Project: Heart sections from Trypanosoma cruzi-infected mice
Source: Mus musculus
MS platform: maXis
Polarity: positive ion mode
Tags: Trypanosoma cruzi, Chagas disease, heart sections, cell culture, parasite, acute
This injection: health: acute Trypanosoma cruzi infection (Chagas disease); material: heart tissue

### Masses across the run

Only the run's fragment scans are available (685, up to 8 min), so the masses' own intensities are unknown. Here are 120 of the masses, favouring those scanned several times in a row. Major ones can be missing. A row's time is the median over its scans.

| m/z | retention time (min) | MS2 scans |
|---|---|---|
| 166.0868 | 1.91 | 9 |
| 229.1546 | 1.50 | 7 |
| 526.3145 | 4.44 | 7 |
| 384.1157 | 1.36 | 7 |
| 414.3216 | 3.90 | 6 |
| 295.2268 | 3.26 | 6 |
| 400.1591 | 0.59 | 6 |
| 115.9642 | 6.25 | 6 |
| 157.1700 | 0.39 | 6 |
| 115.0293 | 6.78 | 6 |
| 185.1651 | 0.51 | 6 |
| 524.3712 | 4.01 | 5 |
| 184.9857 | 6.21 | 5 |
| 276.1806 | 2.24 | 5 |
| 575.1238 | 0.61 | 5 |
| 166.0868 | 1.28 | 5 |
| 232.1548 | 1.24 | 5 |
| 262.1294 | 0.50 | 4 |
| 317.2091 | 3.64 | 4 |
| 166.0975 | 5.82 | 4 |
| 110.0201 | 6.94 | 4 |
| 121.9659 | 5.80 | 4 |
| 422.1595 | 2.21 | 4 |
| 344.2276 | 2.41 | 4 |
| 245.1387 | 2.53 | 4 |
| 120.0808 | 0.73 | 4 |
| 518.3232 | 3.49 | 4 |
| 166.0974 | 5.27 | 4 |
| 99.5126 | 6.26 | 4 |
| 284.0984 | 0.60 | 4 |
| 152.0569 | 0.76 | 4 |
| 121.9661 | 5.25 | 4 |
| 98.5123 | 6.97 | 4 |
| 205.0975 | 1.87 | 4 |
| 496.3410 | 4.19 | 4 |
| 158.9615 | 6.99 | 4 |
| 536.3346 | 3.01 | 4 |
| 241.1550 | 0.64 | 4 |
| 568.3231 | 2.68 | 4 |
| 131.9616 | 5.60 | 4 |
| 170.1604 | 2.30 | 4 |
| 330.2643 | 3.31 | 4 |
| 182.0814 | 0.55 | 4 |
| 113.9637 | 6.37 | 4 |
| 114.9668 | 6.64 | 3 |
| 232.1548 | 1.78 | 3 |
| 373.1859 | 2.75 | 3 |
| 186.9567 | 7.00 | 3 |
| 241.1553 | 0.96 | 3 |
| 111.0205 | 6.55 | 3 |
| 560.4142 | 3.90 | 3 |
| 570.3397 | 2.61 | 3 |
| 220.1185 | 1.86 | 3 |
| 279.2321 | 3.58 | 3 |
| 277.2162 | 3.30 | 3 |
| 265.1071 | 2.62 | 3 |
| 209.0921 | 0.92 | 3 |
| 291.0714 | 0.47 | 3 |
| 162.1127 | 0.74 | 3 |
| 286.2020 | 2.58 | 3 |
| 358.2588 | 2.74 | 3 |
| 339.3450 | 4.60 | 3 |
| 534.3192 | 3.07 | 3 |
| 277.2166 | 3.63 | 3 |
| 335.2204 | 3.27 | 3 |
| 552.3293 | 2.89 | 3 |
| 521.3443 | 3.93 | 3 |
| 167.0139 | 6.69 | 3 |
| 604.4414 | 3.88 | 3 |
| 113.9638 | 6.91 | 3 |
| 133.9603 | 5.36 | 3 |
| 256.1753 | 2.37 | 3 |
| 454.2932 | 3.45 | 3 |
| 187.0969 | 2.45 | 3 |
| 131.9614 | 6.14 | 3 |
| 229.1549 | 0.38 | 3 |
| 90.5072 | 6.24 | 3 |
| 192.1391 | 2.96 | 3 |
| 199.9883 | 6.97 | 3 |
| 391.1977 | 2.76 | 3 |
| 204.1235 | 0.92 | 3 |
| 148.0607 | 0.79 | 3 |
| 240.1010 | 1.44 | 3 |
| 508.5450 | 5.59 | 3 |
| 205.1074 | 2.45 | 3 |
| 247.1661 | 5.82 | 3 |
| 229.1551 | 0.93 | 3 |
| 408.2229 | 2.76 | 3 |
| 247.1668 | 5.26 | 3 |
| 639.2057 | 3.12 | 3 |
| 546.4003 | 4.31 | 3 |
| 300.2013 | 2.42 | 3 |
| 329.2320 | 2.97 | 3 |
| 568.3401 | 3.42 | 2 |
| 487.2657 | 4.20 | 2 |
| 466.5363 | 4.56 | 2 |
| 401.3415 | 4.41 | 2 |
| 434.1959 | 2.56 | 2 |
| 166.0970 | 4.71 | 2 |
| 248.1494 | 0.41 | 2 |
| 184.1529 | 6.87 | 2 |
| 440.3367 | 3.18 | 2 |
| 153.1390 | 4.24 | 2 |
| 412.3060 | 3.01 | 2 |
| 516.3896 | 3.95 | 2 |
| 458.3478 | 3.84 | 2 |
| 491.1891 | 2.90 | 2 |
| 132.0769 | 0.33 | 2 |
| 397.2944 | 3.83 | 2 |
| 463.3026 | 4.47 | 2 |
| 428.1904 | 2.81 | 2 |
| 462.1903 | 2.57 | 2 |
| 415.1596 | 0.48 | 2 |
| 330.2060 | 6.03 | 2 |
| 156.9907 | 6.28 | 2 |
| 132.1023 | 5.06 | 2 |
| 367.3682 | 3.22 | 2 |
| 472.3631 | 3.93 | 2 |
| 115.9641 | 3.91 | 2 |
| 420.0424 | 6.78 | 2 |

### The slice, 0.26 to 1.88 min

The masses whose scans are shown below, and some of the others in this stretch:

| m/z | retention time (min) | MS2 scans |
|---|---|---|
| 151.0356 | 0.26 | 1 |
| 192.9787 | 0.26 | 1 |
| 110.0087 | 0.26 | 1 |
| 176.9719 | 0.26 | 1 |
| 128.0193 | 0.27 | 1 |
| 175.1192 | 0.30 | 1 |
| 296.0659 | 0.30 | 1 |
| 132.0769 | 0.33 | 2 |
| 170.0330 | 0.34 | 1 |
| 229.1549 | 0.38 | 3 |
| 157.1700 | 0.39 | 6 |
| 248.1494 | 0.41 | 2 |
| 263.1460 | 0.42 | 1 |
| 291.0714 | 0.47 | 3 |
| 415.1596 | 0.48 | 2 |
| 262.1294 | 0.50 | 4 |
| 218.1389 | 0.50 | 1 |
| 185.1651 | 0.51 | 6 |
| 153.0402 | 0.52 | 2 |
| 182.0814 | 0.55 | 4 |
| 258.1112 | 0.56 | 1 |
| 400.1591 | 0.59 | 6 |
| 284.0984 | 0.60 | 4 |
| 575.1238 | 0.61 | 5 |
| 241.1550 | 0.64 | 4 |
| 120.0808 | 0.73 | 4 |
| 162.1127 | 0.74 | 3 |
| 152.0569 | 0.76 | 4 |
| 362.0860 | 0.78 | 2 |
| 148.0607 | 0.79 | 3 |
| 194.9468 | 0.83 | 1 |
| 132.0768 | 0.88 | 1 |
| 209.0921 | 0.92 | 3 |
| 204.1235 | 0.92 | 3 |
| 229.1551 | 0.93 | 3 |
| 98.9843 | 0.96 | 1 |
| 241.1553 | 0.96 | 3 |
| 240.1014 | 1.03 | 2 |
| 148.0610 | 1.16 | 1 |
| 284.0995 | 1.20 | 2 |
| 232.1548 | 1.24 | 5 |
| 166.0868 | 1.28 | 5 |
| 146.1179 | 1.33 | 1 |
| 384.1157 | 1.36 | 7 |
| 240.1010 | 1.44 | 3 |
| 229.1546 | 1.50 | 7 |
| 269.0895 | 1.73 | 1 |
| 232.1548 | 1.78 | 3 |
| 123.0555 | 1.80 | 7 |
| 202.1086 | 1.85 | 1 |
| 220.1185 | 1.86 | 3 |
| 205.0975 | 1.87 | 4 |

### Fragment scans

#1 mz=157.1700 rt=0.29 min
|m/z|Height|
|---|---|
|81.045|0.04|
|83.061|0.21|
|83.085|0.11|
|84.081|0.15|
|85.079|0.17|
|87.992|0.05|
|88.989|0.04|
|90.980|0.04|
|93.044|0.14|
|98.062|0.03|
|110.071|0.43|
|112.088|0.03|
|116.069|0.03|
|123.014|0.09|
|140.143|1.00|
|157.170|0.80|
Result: Ion formula probably C9H21N2+. (p = 0.75).
Peak formulas, by exact mass: 83.085 = C6H11+ (loss of C3H10N2); 84.081 = C5H10N+ (loss of C4H11N); 140.143 = C9H18N+ (loss of NH3); 157.170 = C9H21N2+ precursor

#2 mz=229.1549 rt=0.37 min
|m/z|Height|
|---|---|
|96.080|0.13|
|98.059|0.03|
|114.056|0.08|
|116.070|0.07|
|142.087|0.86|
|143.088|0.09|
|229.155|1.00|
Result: [M]+ of C11H21N2O3; best candidate, uncertain: Tmap, CC(C(=O)N1CCCC1C(=O)[O-])[N+](C)(C)C. (p = 0.69).
Peak formulas, by exact mass: 96.080 = C6H10N+; 114.056 = C5H8NO2+; 116.070 = C5H10NO2+; 142.087 = C7H12NO2+ (loss of C4H9NO); 229.155 = C11H21N2O3+ precursor
Chance of each structure: 0.69 Tmap, CC(C(=O)N1CCCC1C(=O)[O-])[N+](C)(C)C as [M]+; 0.03 C[N+](C)(C)CCC(=O)N1CCCC1C(=O)O as [M]+ (in silico); 0.28 not listed

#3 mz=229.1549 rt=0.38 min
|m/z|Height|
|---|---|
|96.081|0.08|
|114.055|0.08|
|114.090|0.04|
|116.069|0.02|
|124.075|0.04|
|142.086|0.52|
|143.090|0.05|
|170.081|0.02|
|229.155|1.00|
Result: [M]+ of C11H21N2O3; best candidate, uncertain: Tmap, CC(C(=O)N1CCCC1C(=O)[O-])[N+](C)(C)C. (p = 0.69).
Peak formulas, by exact mass: 96.081 = C6H10N+; 114.055 = C5H8NO2+; 114.090 = C6H12NO+; 124.075 = C7H10NO+; 142.086 = C7H12NO2+ (loss of C4H9NO); 229.155 = C11H21N2O3+ precursor
Chance of each structure: 0.69 Tmap, CC(C(=O)N1CCCC1C(=O)[O-])[N+](C)(C)C as [M]+; 0.03 C[N+](C)(C)CCC(=O)N1CCCC1C(=O)O as [M]+ (in silico); 0.28 not listed

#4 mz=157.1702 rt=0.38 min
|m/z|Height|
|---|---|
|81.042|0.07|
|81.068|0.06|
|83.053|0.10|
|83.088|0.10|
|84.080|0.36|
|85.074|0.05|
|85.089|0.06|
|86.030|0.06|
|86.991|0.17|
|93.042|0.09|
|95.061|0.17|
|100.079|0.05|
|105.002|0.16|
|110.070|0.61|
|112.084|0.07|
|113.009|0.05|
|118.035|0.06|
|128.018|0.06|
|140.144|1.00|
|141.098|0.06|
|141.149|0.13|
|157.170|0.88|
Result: Ion formula probably C9H21N2+. (p = 0.75).
Peak formulas, by exact mass: 84.080 = C5H10N+ (loss of C4H11N); 140.144 = C9H18N+ (loss of NH3); 157.170 = C9H21N2+ precursor

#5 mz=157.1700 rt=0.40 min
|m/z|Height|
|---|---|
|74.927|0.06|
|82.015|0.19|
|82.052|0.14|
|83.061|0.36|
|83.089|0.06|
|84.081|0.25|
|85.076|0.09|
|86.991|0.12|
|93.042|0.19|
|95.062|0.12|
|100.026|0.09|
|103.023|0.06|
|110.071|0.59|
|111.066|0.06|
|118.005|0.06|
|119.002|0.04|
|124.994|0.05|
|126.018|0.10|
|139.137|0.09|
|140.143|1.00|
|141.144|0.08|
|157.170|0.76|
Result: Ion formula probably C9H21N2+.

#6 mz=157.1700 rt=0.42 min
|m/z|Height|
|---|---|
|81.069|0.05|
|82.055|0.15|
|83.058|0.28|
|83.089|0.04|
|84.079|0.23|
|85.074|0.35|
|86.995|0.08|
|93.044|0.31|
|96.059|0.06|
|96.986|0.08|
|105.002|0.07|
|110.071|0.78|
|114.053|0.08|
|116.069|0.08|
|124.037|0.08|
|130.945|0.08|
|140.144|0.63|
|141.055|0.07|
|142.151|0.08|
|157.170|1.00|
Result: Ion formula probably C9H21N2+. This scan alone may not settle the call. Some main peaks are unassigned, so the spectrum may be mixed.

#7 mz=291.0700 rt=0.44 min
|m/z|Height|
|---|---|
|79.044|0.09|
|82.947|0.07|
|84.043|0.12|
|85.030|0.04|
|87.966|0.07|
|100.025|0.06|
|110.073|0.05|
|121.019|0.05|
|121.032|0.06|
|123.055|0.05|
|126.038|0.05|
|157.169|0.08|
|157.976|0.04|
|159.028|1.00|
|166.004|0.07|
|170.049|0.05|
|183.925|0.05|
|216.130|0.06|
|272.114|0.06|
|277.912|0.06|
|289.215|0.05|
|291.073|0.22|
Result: [M+Na]+ of C10H12N4O5; best candidate, uncertain: Inosine, O=c1nc[nH]c2c1ncn2C1OC(CO)C(O)C1O. (p = 0.69). Likely class: Purine nucleosides. This scan alone may not settle the call.
Peak formulas, by exact mass: 85.030 = C4H5O2+; 123.055 = C6H7N2O+; 126.038 = C2H8NO5+
Chance of each structure for C10H12N4O5 [M+Na]+: 0.69 Inosine, O=c1nc[nH]c2c1ncn2C1OC(CO)C(O)C1O; 0.04 Allopurinol riboside, OCC1OC(n2ncc3c(O)ncnc32)C(O)C1O; 0.27 not listed

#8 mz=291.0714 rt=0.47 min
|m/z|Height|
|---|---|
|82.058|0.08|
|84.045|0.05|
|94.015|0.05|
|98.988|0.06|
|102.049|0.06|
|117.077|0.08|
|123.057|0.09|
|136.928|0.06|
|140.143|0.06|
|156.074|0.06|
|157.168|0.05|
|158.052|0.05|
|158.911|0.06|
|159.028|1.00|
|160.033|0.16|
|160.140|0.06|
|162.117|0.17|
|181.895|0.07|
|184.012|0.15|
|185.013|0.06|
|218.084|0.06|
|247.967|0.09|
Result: [M+Na]+ of C10H12N4O5; best candidate, uncertain: Inosine, O=c1nc[nH]c2c1ncn2C1OC(CO)C(O)C1O. This scan alone may not settle the call. (p = 0.69).
Peak formulas, by exact mass: 84.045 = C4H6NO+; 94.015 = CH4NO4+
Chance of each structure for C10H12N4O5 [M+Na]+: 0.69 Inosine, O=c1nc[nH]c2c1ncn2C1OC(CO)C(O)C1O; 0.04 Allopurinol riboside, OCC1OC(n2ncc3c(O)ncnc32)C(O)C1O; 0.27 not listed

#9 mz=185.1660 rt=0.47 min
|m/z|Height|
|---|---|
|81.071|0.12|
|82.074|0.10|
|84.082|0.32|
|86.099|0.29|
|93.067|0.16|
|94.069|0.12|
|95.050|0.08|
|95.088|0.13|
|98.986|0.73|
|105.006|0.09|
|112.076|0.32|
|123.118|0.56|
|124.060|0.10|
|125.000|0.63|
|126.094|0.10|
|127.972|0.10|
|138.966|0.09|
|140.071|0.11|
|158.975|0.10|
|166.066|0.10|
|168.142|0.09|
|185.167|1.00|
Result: By mass alone: 123.118 C9H15+, 84.082 C5H10N+, 81.071 C6H9+. Possible markers: 84.082 (lysine or pipecolate immonium). No confident formula. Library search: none.

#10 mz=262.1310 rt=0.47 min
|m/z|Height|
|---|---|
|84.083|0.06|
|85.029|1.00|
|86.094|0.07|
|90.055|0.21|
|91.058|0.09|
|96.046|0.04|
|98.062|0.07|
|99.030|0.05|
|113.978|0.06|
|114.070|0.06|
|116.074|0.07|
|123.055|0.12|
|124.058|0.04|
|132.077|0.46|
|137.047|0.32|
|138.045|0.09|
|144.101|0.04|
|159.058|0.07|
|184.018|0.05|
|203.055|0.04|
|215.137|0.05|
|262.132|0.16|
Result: Ion C11H20NO6+, likely [M+H]+ of C11H19NO6; structure open. This scan alone may not settle the call. (p = 0.72).
Peak formulas, by exact mass: 85.029 = C4H5O2+; 90.055 = C3H8NO2+; 144.101 = C7H14NO2+; 203.055 = C8H11O6+ (loss of C3H9N)

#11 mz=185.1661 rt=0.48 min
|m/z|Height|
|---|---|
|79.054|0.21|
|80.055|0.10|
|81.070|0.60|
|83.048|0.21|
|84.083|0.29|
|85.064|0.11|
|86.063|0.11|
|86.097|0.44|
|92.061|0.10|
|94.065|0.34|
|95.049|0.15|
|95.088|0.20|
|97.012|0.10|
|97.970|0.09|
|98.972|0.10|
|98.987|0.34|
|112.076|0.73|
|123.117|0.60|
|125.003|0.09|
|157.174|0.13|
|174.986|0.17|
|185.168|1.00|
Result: By mass alone: 123.117 C9H15+, 86.097 C5H12N+. Possible markers: 86.097 (leucine or isoleucine immonium). Ranked ion formulas (unconfirmed): C10H21N2O+, score 0.31. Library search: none.

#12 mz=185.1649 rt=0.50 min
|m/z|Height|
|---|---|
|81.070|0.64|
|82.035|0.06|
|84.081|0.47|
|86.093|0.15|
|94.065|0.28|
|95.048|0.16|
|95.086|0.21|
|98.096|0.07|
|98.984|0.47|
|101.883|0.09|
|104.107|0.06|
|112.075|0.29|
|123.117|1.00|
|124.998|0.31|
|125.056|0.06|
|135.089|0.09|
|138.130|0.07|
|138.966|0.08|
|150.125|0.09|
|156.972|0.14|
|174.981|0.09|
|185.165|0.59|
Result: Ion formula probably C10H21N2O+. (p = 0.59).
Peak formulas, by exact mass: 81.070 = C6H9+; 84.081 = C5H10N+; 94.065 = C6H8N+; 95.048 = C6H7O+; 95.086 = C7H11+ (loss of C3H10N2O); 98.096 = C6H12N+ (loss of C4H9NO); 104.107 = C5H14NO+ (loss of C5H7N); 112.075 = C6H10NO+ (loss of C4H11N); 123.117 = C9H15+ (loss of CH6N2O); 185.165 = C10H21N2O+ precursor

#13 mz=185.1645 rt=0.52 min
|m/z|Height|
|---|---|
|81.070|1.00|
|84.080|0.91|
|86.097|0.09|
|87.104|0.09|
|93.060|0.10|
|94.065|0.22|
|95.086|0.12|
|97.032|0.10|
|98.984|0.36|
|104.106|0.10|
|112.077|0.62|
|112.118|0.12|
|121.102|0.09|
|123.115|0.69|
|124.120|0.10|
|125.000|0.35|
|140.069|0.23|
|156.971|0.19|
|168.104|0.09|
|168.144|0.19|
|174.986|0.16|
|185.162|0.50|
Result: Ion formula probably C10H21N2O+. (p = 0.59).
Peak formulas, by exact mass: 81.070 = C6H9+; 84.080 = C5H10N+; 86.097 = C5H12N+ (loss of C5H9NO); 94.065 = C6H8N+; 95.086 = C7H11+ (loss of C3H10N2O); 104.106 = C5H14NO+ (loss of C5H7N); 112.077 = C6H10NO+ (loss of C4H11N); 121.102 = C9H13+

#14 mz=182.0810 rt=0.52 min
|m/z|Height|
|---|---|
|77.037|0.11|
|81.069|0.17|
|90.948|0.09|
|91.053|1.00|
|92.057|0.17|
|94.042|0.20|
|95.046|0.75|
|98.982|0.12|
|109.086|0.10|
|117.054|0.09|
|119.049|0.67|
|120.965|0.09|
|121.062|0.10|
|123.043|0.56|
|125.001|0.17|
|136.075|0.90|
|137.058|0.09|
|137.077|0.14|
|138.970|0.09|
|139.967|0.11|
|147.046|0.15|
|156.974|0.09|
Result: Likely Tyrosine, NC(Cc1ccc(O)cc1)C(=O)O (C9H11NO3, [M+H]+). (p = 0.86). Likely class: Carboxylic acids and derivatives.
Peak formulas, by exact mass: 77.037 = C6H5+ phenyl; 81.069 = C6H9+; 91.053 = C7H7+ benzyl/tropylium; 117.054 = C5H9O3+ (loss of C4H3N); 119.049 = C8H7O+ (loss of CH5NO2); 123.043 = C7H7O2+ (loss of C2H5NO); 136.075 = C8H10NO+ tyrosine immonium; 137.058 = C8H9O2+ (loss of CH3NO)
Chance of each structure for C9H11NO3 [M+H]+: 0.86 Tyrosine, NC(Cc1ccc(O)cc1)C(=O)O; 0.14 not listed

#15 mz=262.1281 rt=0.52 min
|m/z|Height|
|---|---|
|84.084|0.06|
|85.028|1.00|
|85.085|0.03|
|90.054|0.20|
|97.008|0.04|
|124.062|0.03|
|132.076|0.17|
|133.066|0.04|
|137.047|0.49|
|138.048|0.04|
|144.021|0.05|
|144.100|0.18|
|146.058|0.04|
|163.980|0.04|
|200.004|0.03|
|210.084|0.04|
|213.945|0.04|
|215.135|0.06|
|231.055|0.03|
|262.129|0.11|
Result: Ion C11H20NO6+, likely [M+H]+ of C11H19NO6; structure open. This scan alone may not settle the call. (p = 0.84).
Peak formulas, by exact mass: 85.028 = C4H5O2+; 90.054 = C3H8NO2+; 133.066 = C9H9O+; 262.129 = C11H20NO6+ precursor

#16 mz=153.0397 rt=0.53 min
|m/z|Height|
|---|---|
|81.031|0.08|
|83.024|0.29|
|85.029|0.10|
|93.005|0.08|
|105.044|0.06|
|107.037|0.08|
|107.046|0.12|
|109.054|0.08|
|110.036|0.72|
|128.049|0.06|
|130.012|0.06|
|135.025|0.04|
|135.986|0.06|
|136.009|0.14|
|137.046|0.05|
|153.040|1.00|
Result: Ion C5H5N4O2+, likely [M+H]+ of C5H4N4O2; structure open. (p = 0.74).
Peak formulas, by exact mass: 83.024 = C3H3N2O+ (loss of C2H2N2O); 110.036 = C4H4N3O+ (loss of HNCO); 153.040 = C5H5N4O2+ precursor
Chance of each structure for C5H4N4O2 [M+H]+: 0.10 3-hydroxy-7H-purin-6-one, O=c1ncn(O)c2nc[nH]c12; 0.04 Oxypurinol, O=c1nc2[nH][nH]cc-2c(=O)[nH]1; 0.86 not listed

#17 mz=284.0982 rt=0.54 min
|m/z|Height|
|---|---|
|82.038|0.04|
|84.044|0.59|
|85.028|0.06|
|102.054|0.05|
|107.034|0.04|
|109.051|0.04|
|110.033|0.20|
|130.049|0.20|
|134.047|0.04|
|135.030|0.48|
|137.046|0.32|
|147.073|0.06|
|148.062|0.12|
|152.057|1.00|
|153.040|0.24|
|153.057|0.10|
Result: [M+H]+ of C10H13N5O5; a weak lead is Guanosine, Nc1nc2c(ncn2C2OC(CO)C(O)C2O)c(=O)[nH]1 or something close to it. (p = 0.69). Likely class: Purine nucleosides.
Peak formulas, by exact mass: 84.044 = C4H6NO+; 85.028 = C4H5O2+; 102.054 = C4H8NO2+; 109.051 = C4H5N4+; 110.033 = C4H4N3O+; 130.049 = C5H8NO3+; 135.030 = C5H3N4O+; 152.057 = C5H6N5O+; 153.040 = C5H5N4O2+

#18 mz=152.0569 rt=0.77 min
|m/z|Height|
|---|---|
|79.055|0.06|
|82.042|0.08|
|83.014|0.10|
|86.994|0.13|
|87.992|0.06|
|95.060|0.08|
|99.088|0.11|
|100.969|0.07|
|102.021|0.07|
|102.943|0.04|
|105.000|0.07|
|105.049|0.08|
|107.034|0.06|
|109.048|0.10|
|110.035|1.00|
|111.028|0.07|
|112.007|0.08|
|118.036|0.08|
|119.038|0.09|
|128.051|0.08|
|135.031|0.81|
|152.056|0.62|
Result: Ion formula C5H6N5O+; adduct and structure open. (p = 0.98). Likely class: Imidazopyrimidines.
Peak formulas, by exact mass: 107.034 = C4H3N4+ (loss of CH3NO); 110.035 = C4H4N3O+ (loss of CH2N2); 135.031 = C5H3N4O+ (loss of NH3); 152.056 = C5H6N5O+ precursor

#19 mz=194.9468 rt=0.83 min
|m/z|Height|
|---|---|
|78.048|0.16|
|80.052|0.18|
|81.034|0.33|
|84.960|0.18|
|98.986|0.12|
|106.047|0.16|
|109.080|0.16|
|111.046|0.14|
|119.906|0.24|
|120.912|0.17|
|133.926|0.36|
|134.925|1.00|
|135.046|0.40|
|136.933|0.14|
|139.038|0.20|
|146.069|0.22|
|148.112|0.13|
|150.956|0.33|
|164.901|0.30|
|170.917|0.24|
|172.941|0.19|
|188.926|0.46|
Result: Precursor loses CO2 to 150.956, C2H4O2 to 134.925. No confident formula. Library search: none.

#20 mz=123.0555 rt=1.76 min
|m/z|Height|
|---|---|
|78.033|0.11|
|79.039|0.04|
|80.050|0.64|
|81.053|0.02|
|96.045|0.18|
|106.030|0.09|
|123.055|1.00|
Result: Nicotinamide, NC(=O)c1cccnc1; C6H6N2O, [M+H]+. No standard was run. (p = 0.91). Likely class: Pyridines and derivatives.
Peak formulas, by exact mass: 78.033 = C5H4N+ (loss of CH3NO); 80.050 = C5H6N+ (loss of HNCO); 96.045 = C5H6NO+ (loss of HCN); 106.030 = C6H4NO+ (loss of NH3); 123.055 = C6H7N2O+ precursor
Chance of each structure for C6H6N2O [M+H]+: 0.91 Nicotinamide, NC(=O)c1cccnc1; 0.09 not listed

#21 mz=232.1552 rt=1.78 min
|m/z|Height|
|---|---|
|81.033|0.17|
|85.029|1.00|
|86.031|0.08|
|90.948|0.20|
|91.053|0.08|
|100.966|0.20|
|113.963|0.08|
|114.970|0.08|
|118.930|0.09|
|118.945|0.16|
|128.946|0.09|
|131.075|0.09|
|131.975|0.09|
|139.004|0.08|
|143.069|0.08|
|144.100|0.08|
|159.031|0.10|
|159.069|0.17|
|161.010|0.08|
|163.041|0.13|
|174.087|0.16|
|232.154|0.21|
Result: CAR 4:0, C11H21NO4, [M+H]+; acylcarnitine by its class-specific fragments. The spectrum gives chain length, not branching or attachment site.
Peak formulas, by exact mass: 81.033 = C5H5O+; 85.029 = C4H5O2+; 91.053 = C7H7+; 143.069 = C7H11O3+ (loss of C4H11NO); 232.154 = C11H22NO4+ precursor

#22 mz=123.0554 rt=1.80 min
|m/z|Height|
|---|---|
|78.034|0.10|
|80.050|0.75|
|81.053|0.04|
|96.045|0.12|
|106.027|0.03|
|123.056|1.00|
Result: Nicotinamide, NC(=O)c1cccnc1; C6H6N2O, [M+H]+. No standard was run. (p = 0.91). Likely class: Pyridines and derivatives.
Peak formulas, by exact mass: 78.034 = C5H4N+ (loss of CH3NO); 80.050 = C5H6N+ (loss of HNCO); 96.045 = C5H6NO+ (loss of HCN); 123.056 = C6H7N2O+ precursor
Chance of each structure for C6H6N2O [M+H]+: 0.91 Nicotinamide, NC(=O)c1cccnc1; 0.09 not listed

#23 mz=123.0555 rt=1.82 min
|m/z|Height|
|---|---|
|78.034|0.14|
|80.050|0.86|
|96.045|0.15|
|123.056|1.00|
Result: Nicotinamide, NC(=O)c1cccnc1; C6H6N2O, [M+H]+. No standard was run. (p = 0.90). Likely class: Pyridines and derivatives.
Peak formulas, by exact mass: 78.034 = C5H4N+ (loss of CH3NO); 80.050 = C5H6N+ (loss of HNCO); 96.045 = C5H6NO+ (loss of HCN); 123.056 = C6H7N2O+ precursor
Chance of each structure for C6H6N2O [M+H]+: 0.90 Nicotinamide, NC(=O)c1cccnc1; 0.10 not listed

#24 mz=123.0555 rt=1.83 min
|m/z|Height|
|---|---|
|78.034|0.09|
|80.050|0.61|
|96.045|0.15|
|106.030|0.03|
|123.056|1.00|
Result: Nicotinamide, NC(=O)c1cccnc1; C6H6N2O, [M+H]+. No standard was run. (p = 0.90). Likely class: Pyridines and derivatives.
Peak formulas, by exact mass: 78.034 = C5H4N+ (loss of CH3NO); 80.050 = C5H6N+ (loss of HNCO); 96.045 = C5H6NO+ (loss of HCN); 106.030 = C6H4NO+ (loss of NH3); 123.056 = C6H7N2O+ precursor
Chance of each structure for C6H6N2O [M+H]+: 0.90 Nicotinamide, NC(=O)c1cccnc1; 0.10 not listed

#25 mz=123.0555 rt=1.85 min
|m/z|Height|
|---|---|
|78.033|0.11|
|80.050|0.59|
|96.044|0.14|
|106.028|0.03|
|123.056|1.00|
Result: Nicotinamide, NC(=O)c1cccnc1; C6H6N2O, [M+H]+. No standard was run. (p = 0.91). Likely class: Pyridines and derivatives.
Peak formulas, by exact mass: 78.033 = C5H4N+ (loss of CH3NO); 80.050 = C5H6N+ (loss of HNCO); 96.044 = C5H6NO+ (loss of HCN); 106.028 = C6H4NO+ (loss of NH3); 123.056 = C6H7N2O+ precursor
Chance of each structure for C6H6N2O [M+H]+: 0.91 Nicotinamide, NC(=O)c1cccnc1; 0.09 not listed

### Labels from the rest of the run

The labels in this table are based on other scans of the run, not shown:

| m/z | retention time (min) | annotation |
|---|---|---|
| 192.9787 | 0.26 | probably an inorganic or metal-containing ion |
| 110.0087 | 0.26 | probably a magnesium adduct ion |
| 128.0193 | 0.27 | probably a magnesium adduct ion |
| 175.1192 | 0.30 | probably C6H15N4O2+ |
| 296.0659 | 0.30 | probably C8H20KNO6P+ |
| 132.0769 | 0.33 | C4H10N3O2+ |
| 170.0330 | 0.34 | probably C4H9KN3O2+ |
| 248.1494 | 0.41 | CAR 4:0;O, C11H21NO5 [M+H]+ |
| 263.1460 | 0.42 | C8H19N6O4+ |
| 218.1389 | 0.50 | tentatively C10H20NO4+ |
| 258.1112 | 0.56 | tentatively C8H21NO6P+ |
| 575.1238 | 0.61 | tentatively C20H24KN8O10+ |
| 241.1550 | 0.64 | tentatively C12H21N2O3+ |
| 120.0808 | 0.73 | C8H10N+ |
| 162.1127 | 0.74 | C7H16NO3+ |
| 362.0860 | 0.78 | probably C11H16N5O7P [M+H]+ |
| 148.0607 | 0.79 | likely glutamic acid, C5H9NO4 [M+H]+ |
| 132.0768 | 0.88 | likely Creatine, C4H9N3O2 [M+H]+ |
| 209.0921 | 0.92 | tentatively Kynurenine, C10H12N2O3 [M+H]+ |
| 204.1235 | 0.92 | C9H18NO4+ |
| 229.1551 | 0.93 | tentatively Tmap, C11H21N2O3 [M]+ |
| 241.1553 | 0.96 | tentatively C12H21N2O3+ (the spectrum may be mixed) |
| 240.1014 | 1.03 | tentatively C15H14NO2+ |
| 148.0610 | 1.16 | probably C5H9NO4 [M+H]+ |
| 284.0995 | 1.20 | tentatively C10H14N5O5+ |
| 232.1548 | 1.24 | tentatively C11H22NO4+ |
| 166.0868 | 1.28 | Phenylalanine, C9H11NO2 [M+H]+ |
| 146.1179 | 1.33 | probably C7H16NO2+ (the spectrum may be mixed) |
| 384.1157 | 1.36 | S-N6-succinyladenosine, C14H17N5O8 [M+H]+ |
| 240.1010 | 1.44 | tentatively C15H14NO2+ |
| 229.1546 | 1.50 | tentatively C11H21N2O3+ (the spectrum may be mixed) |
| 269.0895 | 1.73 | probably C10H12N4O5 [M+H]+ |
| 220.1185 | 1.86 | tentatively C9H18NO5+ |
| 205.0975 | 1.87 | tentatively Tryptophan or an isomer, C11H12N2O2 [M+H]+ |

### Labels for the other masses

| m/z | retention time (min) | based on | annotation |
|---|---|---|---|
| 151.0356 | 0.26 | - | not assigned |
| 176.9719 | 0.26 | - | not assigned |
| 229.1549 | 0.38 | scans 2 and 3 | tentatively Tmap, C11H21N2O3 [M]+ |
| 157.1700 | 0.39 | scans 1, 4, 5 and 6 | tentatively C9H21N2+ |
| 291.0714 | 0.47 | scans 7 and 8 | tentatively Inosine, C10H12N4O5 [M+Na]+ |
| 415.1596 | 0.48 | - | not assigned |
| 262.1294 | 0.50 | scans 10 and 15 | probably C11H19NO6 [M+H]+ |
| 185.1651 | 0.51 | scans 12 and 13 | tentatively C10H21N2O+ |
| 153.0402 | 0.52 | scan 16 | probably C5H4N4O2 [M+H]+ |
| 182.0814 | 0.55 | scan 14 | likely Tyrosine, C9H11NO3 [M+H]+ |
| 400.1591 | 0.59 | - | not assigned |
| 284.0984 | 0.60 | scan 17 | tentatively Guanosine or an isomer, C10H13N5O5 [M+H]+ |
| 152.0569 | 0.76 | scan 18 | C5H6N5O+ |
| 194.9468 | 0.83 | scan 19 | not assigned |
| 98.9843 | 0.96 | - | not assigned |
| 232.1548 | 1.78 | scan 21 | CAR 4:0, C11H21NO4 [M+H]+ |
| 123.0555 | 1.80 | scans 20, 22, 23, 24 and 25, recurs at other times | Nicotinamide, C6H6N2O [M+H]+ (perhaps background, or a peak's tail) |
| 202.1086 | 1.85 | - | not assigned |